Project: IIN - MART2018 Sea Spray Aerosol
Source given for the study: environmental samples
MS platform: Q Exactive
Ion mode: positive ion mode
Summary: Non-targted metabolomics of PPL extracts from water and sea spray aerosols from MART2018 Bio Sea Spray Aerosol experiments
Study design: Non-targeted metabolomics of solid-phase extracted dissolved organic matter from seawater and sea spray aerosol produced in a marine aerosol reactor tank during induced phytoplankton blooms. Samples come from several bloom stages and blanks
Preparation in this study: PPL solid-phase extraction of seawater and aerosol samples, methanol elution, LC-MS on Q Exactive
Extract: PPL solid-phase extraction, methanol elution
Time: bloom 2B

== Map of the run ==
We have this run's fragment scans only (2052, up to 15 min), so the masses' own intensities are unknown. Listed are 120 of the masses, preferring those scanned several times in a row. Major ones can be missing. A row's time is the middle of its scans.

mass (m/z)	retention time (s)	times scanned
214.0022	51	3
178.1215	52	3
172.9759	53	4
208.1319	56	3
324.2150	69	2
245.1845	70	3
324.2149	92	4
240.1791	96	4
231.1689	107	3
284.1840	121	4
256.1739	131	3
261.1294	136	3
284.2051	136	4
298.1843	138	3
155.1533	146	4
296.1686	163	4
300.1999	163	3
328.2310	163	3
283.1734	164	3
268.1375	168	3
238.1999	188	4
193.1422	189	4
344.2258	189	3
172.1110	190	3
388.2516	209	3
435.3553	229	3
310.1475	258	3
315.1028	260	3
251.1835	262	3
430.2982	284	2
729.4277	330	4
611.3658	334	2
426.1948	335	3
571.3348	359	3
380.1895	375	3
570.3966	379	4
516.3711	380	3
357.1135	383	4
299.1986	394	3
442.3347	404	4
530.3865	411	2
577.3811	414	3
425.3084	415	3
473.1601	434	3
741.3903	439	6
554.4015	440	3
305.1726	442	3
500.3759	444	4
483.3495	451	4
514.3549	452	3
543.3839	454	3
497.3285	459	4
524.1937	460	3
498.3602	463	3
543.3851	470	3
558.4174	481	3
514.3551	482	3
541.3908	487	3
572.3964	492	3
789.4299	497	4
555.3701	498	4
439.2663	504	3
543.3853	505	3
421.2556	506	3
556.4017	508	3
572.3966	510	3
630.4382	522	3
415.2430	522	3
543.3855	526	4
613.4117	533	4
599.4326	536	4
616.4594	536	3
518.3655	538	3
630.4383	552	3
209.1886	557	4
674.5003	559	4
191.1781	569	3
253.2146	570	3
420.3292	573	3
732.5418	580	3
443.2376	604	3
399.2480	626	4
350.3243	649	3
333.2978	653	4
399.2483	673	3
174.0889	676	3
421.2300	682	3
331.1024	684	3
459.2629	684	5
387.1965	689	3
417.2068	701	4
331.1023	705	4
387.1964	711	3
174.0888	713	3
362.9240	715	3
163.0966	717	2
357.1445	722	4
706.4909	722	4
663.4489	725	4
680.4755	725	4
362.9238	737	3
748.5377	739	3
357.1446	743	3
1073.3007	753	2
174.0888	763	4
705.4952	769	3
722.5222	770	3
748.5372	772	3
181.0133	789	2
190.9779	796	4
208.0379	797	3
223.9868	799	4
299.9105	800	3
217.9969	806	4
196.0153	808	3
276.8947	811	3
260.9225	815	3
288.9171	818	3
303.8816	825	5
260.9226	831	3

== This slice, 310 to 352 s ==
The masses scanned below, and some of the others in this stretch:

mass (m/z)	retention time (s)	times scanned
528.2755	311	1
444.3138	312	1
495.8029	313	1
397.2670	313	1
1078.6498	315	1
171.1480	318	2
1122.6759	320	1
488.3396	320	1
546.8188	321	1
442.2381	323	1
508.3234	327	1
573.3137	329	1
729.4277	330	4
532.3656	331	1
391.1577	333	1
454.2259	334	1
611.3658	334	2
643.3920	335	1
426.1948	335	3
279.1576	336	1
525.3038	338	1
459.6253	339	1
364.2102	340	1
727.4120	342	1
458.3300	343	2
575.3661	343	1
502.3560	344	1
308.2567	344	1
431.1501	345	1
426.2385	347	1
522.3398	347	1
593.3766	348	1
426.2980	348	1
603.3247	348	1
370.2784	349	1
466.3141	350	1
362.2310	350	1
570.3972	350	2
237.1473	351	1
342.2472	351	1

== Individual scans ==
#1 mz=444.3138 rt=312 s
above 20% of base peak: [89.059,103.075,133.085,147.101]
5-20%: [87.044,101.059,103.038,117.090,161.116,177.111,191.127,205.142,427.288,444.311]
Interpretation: Likely formula C20H42O9 ([M+NH4]+, ion C20H46NO9+). Likely class: Organooxygen compounds.
Peak formulas, by exact mass:
  444.311: C20H46NO9+ (precursor)
  427.288: C20H43O9+ loss of NH3
  205.142: C10H21O4+
  191.127: C9H19O4+
  177.111: C8H17O4+
  161.116: C8H17O3+
  147.101: C7H15O3+
  133.085: C6H13O3+
  117.090: C6H13O2+
  103.075: C5H11O2+
  103.038: C4H7O3+
  101.059: C5H9O2+
  89.059: C4H9O2+
  87.044: C4H7O2+

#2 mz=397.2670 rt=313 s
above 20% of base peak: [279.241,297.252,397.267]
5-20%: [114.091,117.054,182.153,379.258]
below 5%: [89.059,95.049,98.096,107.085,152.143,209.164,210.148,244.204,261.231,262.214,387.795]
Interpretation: Likely formula C21H36N2O5 ([M+H]+, ion C21H37N2O5+).
Peak formulas, by exact mass:
  397.267: C21H37N2O5+ (precursor)
  379.258: C21H35N2O4+ loss of H2O
  297.252: C17H33N2O2+
  279.241: C17H31N2O+
  262.214: C17H28NO+
  261.231: C17H29N2+
  244.204: C17H26N+
  210.148: C12H20NO2+
  209.164: C12H21N2O+
  182.153: C11H20NO+
  152.143: C10H18N+
  117.054: C5H9O3+
  114.091: C6H12NO+
  107.085: C8H11+
  98.096: C6H12N+
  95.049: C6H7O+

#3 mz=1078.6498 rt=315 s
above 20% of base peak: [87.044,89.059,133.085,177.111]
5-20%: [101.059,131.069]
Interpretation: Ion formula probably C47H100NO25+.
Peak formulas, by exact mass:
  177.111: C8H17O4+
  133.085: C6H13O3+
  131.069: C6H11O3+
  101.059: C5H9O2+
  89.059: C4H9O2+
  87.044: C4H7O2+
Possible structures for C47H96O25 [M+NH4]+ (probability):
  7% OCCOCCOCCOCCOCCOCCOCCOCCOCCOCCOCCOCCOCCOCCOCCOCCOCCOCCOCCOCCOCCOCCOCC(O)CO (in silico)
  5% COC(O)COCCOCCOCCOCCOCCOCCOCCOCCOCCOCCOCCOCCOCCOCCOCCOCCOCCOCCOCCOCCOCCOCCO
  88% something else

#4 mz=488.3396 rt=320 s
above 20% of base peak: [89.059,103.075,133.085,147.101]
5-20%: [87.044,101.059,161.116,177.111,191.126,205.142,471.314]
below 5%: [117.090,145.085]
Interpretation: Likely formula C22H46O10 ([M+NH4]+, ion C22H50NO10+). Likely class: Organooxygen compounds.
Peak formulas, by exact mass:
  471.314: C22H47O10+ loss of NH3
  205.142: C10H21O4+
  191.126: C9H19O4+
  177.111: C8H17O4+
  161.116: C8H17O3+
  147.101: C7H15O3+
  145.085: C7H13O3+
  133.085: C6H13O3+
  117.090: C6H13O2+
  103.075: C5H11O2+
  101.059: C5H9O2+
  89.059: C4H9O2+
  87.044: C4H7O2+
Possible structures for C22H46O10 [M+NH4]+ (probability):
  28% CCCOCCOCCOCCOCCOCCOCCOCCOCCOCCOC
  11% COCCOCCOCCOCCOCCOCCOCCOCCOCCOC(C)C
  61% something else

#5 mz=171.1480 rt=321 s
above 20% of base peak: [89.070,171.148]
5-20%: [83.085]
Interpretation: Likely formula C9H18N2O ([M+H]+, ion C9H19N2O+).
Peak formulas, by exact mass:
  171.148: C9H19N2O+ (precursor)
  89.070: C3H9N2O+ loss of C6H10
  83.085: C6H11+ loss of C3H8N2O
Possible structures for C9H18N2O [M+H]+ (probability):
  8% 2-amino-N-cyclohexylpropanamide, CC(N)C(=O)NC1CCCCC1
  4% 2-(methylamino)-N-(1-methylcyclopentyl)acetamide, CNCC(=O)NC1(C)CCCC1
  4% 1-Cyclohexyl-3-ethylurea, CCNC(=O)NC1CCCCC1
  84% something else

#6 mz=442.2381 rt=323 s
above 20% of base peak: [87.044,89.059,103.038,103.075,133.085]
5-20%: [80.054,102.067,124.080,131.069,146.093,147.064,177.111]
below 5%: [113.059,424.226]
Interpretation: By mass alone: 133.085 C6H13O3+, 131.069 C6H11O3+, 103.075 C5H11O2+, 103.038 C4H7O3+, 89.059 C4H9O2+, 87.044 C4H7O2+. Possible markers: 133.085 (polyethylene glycol unit), 89.059 (polyethylene glycol unit). Candidate ion formulas, none certain: C20H37NNaO8+ 0.39. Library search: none.

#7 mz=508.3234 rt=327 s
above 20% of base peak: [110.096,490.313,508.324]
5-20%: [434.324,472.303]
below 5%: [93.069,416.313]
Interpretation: Ion formula C28H46NO7+; adduct and structure open.
Peak formulas, by exact mass:
  508.324: C28H46NO7+ (precursor)
  490.313: C28H44NO6+ loss of H2O
  472.303: C28H42NO5+ loss of 2 H2O
  434.324: C26H44NO4+ loss of C2H2O3
  416.313: C26H42NO3+ loss of C2H4O4
  110.096: C7H12N+
  93.069: C7H9+

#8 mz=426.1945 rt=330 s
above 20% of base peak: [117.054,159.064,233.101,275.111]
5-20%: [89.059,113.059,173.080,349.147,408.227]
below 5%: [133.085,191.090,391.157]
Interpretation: Likely formula C17H28O11 ([M+NH4]+, ion C17H32NO11+).
Peak formulas, by exact mass:
  391.157: C17H27O10+ loss of H2O + NH3
  349.147: C15H25O9+ loss of C2H7NO2
  275.111: C12H19O7+
  233.101: C10H17O6+
  191.090: C8H15O5+
  173.080: C8H13O4+
  159.064: C7H11O4+
  133.085: C6H13O3+
  117.054: C5H9O3+
  113.059: C6H9O2+
  89.059: C4H9O2+

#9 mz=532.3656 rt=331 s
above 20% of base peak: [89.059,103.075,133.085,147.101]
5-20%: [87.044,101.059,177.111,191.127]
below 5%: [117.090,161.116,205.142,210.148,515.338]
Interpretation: Likely formula C24H50O11 ([M+NH4]+, ion C24H54NO11+). Likely class: Organooxygen compounds.
Peak formulas, by exact mass:
  515.338: C24H51O11+ loss of NH3
  210.148: C12H20NO2+
  205.142: C10H21O4+
  191.127: C9H19O4+
  177.111: C8H17O4+
  161.116: C8H17O3+
  147.101: C7H15O3+
  133.085: C6H13O3+
  117.090: C6H13O2+
  103.075: C5H11O2+
  101.059: C5H9O2+
  89.059: C4H9O2+
  87.044: C4H7O2+
Possible structures for C24H50O11 [M+NH4]+ (probability):
  11% COCCOCCOCCOCCOCCOCCOCCOCCOCCOCCOC(C)C
  89% something else

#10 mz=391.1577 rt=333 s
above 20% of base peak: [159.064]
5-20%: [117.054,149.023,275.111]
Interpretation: Appears at about the same time as scan 8, and together they fit one molecule, C17H28O11, as [M+NH4]+ there and [M+H-H2O]+ here. That would make the ion C17H27O10+.
Peak formulas, by exact mass:
  275.111: C12H19O7+
  159.064: C7H11O4+
  149.023: C8H5O3+
  117.054: C5H9O3+

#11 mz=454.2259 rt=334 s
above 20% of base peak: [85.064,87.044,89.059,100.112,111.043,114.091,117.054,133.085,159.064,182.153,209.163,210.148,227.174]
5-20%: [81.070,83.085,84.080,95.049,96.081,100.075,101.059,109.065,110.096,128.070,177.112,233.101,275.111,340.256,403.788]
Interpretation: Ion formula C19H36NO11+; adduct and structure open.
Peak formulas, by exact mass:
  275.111: C12H19O7+
  233.101: C10H17O6+
  210.148: C12H20NO2+
  182.153: C11H20NO+
  177.112: C8H17O4+
  159.064: C7H11O4+
  133.085: C6H13O3+
  117.054: C5H9O3+
  111.043: C6H7O2+
  109.065: C7H9O+
  101.059: C5H9O2+
  95.049: C6H7O+
  89.059: C4H9O2+
  87.044: C4H7O2+
  85.064: C5H9O+
  83.085: C6H11+
  81.070: C6H9+

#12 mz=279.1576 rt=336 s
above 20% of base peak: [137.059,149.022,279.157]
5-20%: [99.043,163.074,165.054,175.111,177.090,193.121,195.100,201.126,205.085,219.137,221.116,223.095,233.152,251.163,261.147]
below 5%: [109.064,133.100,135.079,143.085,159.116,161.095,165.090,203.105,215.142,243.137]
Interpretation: Ion formula C16H23O4+; adduct and structure open.
Peak formulas, by exact mass:
  279.157: C16H23O4+ (precursor)
  261.147: C16H21O3+ loss of H2O
  251.163: C15H23O3+ loss of CO
  243.137: C16H19O2+ loss of 2 H2O
  233.152: C15H21O2+ loss of CH2O2
  223.095: C12H15O4+ loss of C4H8
  221.116: C13H17O3+ loss of C3H6O
  219.137: C14H19O2+ loss of C2H4O2
  215.142: C15H19O+ loss of CH2O2 + H2O
  205.085: C12H13O3+ loss of C4H10O
  203.105: C13H15O2+ loss of C3H8O2
  201.126: C14H17O+ loss of C2H6O3
  195.100: C11H15O3+ loss of C5H8O
  193.121: C12H17O2+ loss of C4H6O2
  177.090: C11H13O2+
  175.111: C12H15O+
  165.090: C10H13O2+
  165.054: C9H9O3+
  163.074: C10H11O2+
  161.095: C11H13O+
  159.116: C12H15+
  149.022: C8H5O3+
  143.085: C11H11+
  137.059: C8H9O2+
  135.079: C9H11O+
  133.100: C10H13+
  109.064: C7H9O+
  99.043: C5H7O2+

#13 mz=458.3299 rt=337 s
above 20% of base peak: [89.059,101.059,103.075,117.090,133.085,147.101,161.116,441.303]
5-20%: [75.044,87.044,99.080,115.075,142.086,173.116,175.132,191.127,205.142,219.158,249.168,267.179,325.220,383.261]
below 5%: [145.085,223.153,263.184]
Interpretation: Likely formula C21H44O9 ([M+NH4]+, ion C21H48NO9+). Likely class: Organooxygen compounds.
Peak formulas, by exact mass:
  441.303: C21H45O9+ loss of NH3
  383.261: C18H39O8+ loss of C3H9NO
  325.220: C15H33O7+
  267.179: C12H27O6+
  249.168: C12H25O5+
  223.153: C10H23O5+
  219.158: C11H23O4+
  205.142: C10H21O4+
  191.127: C9H19O4+
  175.132: C9H19O3+
  173.116: C9H17O3+
  161.116: C8H17O3+
  147.101: C7H15O3+
  145.085: C7H13O3+
  133.085: C6H13O3+
  117.090: C6H13O2+
  115.075: C6H11O2+
  103.075: C5H11O2+
  101.059: C5H9O2+
  99.080: C6H11O+
  89.059: C4H9O2+
  87.044: C4H7O2+
  75.044: C3H7O2+

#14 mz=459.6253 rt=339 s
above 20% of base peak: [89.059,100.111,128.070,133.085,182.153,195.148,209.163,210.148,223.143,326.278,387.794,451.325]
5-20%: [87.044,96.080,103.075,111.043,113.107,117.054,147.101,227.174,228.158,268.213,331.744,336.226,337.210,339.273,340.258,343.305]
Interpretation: By mass alone: 147.101 C7H15O3+, 133.085 C6H13O3+, 128.070 C6H10NO2+, 117.054 C5H9O3+, 113.107 C6H13N2+, 111.043 C6H7O2+, 103.075 C5H11O2+, 100.111 C6H14N+, 96.080 C6H10N+, 89.059 C4H9O2+, 87.044 C4H7O2+. Possible markers: 133.085 (polyethylene glycol unit), 89.059 (polyethylene glycol unit). No formula scored well. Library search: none.

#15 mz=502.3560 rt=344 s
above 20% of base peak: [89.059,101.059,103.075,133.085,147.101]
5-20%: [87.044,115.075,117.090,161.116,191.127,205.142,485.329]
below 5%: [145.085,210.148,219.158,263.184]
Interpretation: Likely formula C23H48O10 ([M+NH4]+, ion C23H52NO10+). Likely class: Organooxygen compounds.
Peak formulas, by exact mass:
  485.329: C23H49O10+ loss of NH3
  263.184: C13H27O5+
  219.158: C11H23O4+
  210.148: C12H20NO2+
  205.142: C10H21O4+
  191.127: C9H19O4+
  161.116: C8H17O3+
  147.101: C7H15O3+
  145.085: C7H13O3+
  133.085: C6H13O3+
  117.090: C6H13O2+
  115.075: C6H11O2+
  103.075: C5H11O2+
  101.059: C5H9O2+
  89.059: C4H9O2+
  87.044: C4H7O2+
Possible structures for C23H48O10 [M+NH4]+ (probability):
  20% CCCCOCCOCCOCCOCCOCCOCCOCCOCCOCCOC
  80% something else

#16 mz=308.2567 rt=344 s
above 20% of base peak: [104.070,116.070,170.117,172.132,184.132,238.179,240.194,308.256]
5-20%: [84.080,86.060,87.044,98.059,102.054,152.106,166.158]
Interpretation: Ion formula C19H34NO2+; adduct and structure open.
Peak formulas, by exact mass:
  308.256: C19H34NO2+ (precursor)
  240.194: C14H26NO2+ loss of C5H8
  238.179: C14H24NO2+ loss of C5H10
  184.132: C10H18NO2+
  172.132: C9H18NO2+
  170.117: C9H16NO2+
  166.158: C11H20N+
  152.106: C9H14NO+
  116.070: C5H10NO2+
  104.070: C4H10NO2+
  102.054: C4H8NO2+
  98.059: C5H8NO+
  87.044: C4H7O2+
  86.060: C4H8NO+
  84.080: C5H10N+

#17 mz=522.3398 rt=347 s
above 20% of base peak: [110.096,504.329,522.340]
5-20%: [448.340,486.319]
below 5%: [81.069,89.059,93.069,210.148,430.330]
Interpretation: Ion formula C29H48NO7+; adduct and structure open.
Peak formulas, by exact mass:
  522.340: C29H48NO7+ (precursor)
  504.329: C29H46NO6+ loss of H2O
  486.319: C29H44NO5+ loss of 2 H2O
  448.340: C27H46NO4+ loss of C2H2O3
  430.330: C27H44NO3+ loss of C2H4O4
  210.148: C12H20NO2+
  110.096: C7H12N+
  93.069: C7H9+
  81.069: C6H9+

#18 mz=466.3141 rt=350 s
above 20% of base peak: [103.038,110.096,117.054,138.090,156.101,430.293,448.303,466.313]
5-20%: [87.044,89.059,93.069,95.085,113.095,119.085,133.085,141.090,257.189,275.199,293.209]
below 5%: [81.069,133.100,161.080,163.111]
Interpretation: Ion formula C26H44NO6+; adduct and structure open.
Peak formulas, by exact mass:
  466.313: C26H44NO6+ (precursor)
  448.303: C26H42NO5+ loss of H2O
  430.293: C26H40NO4+ loss of 2 H2O
  293.209: C18H29O3+
  275.199: C18H27O2+
  257.189: C18H25O+
  163.111: C11H15O+
  161.080: C7H13O4+
  156.101: C8H14NO2+
  141.090: C8H13O2+
  138.090: C8H12NO+
  133.100: C10H13+
  119.085: C9H11+
  117.054: C5H9O3+
  113.095: C7H13O+
  110.096: C7H12N+
  103.038: C4H7O3+
  95.085: C7H11+
  93.069: C7H9+
  87.044: C4H7O2+
  81.069: C6H9+

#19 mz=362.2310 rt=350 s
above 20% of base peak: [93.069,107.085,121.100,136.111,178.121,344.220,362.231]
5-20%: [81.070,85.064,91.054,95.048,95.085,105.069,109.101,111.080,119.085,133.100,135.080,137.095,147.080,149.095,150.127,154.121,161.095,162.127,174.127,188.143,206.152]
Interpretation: Likely formula C21H31NO4 ([M+H]+, ion C21H32NO4+).
Peak formulas, by exact mass:
  362.231: C21H32NO4+ (precursor)
  344.220: C21H30NO3+ loss of H2O
  206.152: C13H20NO+
  188.143: C13H18N+
  178.121: C11H16NO+
  174.127: C12H16N+
  162.127: C11H16N+
  161.095: C11H13O+
  154.121: C9H16NO+
  150.127: C10H16N+
  149.095: C10H13O+
  147.080: C10H11O+
  137.095: C9H13O+
  136.111: C9H14N+
  135.080: C9H11O+
  133.100: C10H13+
  121.100: C9H13+
  119.085: C9H11+
  111.080: C7H11O+
  109.101: C8H13+
  107.085: C8H11+
  105.069: C8H9+
  95.085: C7H11+
  95.048: C6H7O+
  93.069: C7H9+
  91.054: C7H7+
  85.064: C5H9O+
  81.070: C6H9+

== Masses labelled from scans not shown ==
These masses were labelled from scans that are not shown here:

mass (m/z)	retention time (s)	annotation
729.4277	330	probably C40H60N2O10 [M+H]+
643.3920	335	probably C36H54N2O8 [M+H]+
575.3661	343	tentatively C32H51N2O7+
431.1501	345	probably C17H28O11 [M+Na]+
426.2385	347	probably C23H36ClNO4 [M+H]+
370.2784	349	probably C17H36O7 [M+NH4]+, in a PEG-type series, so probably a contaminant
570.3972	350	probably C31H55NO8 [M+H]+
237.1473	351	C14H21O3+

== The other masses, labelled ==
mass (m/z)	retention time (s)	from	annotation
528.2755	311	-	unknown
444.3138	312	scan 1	probably C20H42O9 [M+NH4]+
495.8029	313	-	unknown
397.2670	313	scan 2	probably C21H36N2O5 [M+H]+
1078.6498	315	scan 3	tentatively C47H100NO25+, in a PEG-type series, so probably a contaminant
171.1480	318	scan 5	probably C9H18N2O [M+H]+
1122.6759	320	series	likely an ethoxylated polymer, in a series 44.026 Da apart in neutral mass
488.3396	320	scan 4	probably C22H46O10 [M+NH4]+
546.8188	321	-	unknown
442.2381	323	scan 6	unknown
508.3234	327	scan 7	C28H46NO7+
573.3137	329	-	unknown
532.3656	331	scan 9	probably C24H50O11 [M+NH4]+
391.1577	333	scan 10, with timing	probably [M+H-H2O]+ of the molecule that gives 426.1948 (C17H28O11)
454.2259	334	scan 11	C19H36NO11+
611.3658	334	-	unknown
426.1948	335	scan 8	probably C17H28O11 [M+NH4]+
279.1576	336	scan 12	C16H23O4+
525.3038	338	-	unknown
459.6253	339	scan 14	unknown
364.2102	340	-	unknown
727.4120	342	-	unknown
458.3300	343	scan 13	probably C21H44O9 [M+NH4]+, in a PEG-type series, so probably a contaminant
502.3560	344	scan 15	probably C23H48O10 [M+NH4]+, in a PEG-type series, so probably a contaminant
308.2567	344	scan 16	C19H34NO2+
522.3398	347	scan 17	C29H48NO7+
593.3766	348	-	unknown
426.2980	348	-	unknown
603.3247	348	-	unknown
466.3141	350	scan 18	C26H44NO6+
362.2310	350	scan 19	probably C21H31NO4 [M+H]+
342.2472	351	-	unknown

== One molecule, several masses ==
- At 335 s, 2 masses probably come from one molecule, C17H28O11: 426.1948 [M+NH4]+ and 391.1577 [M+H-H2O]+.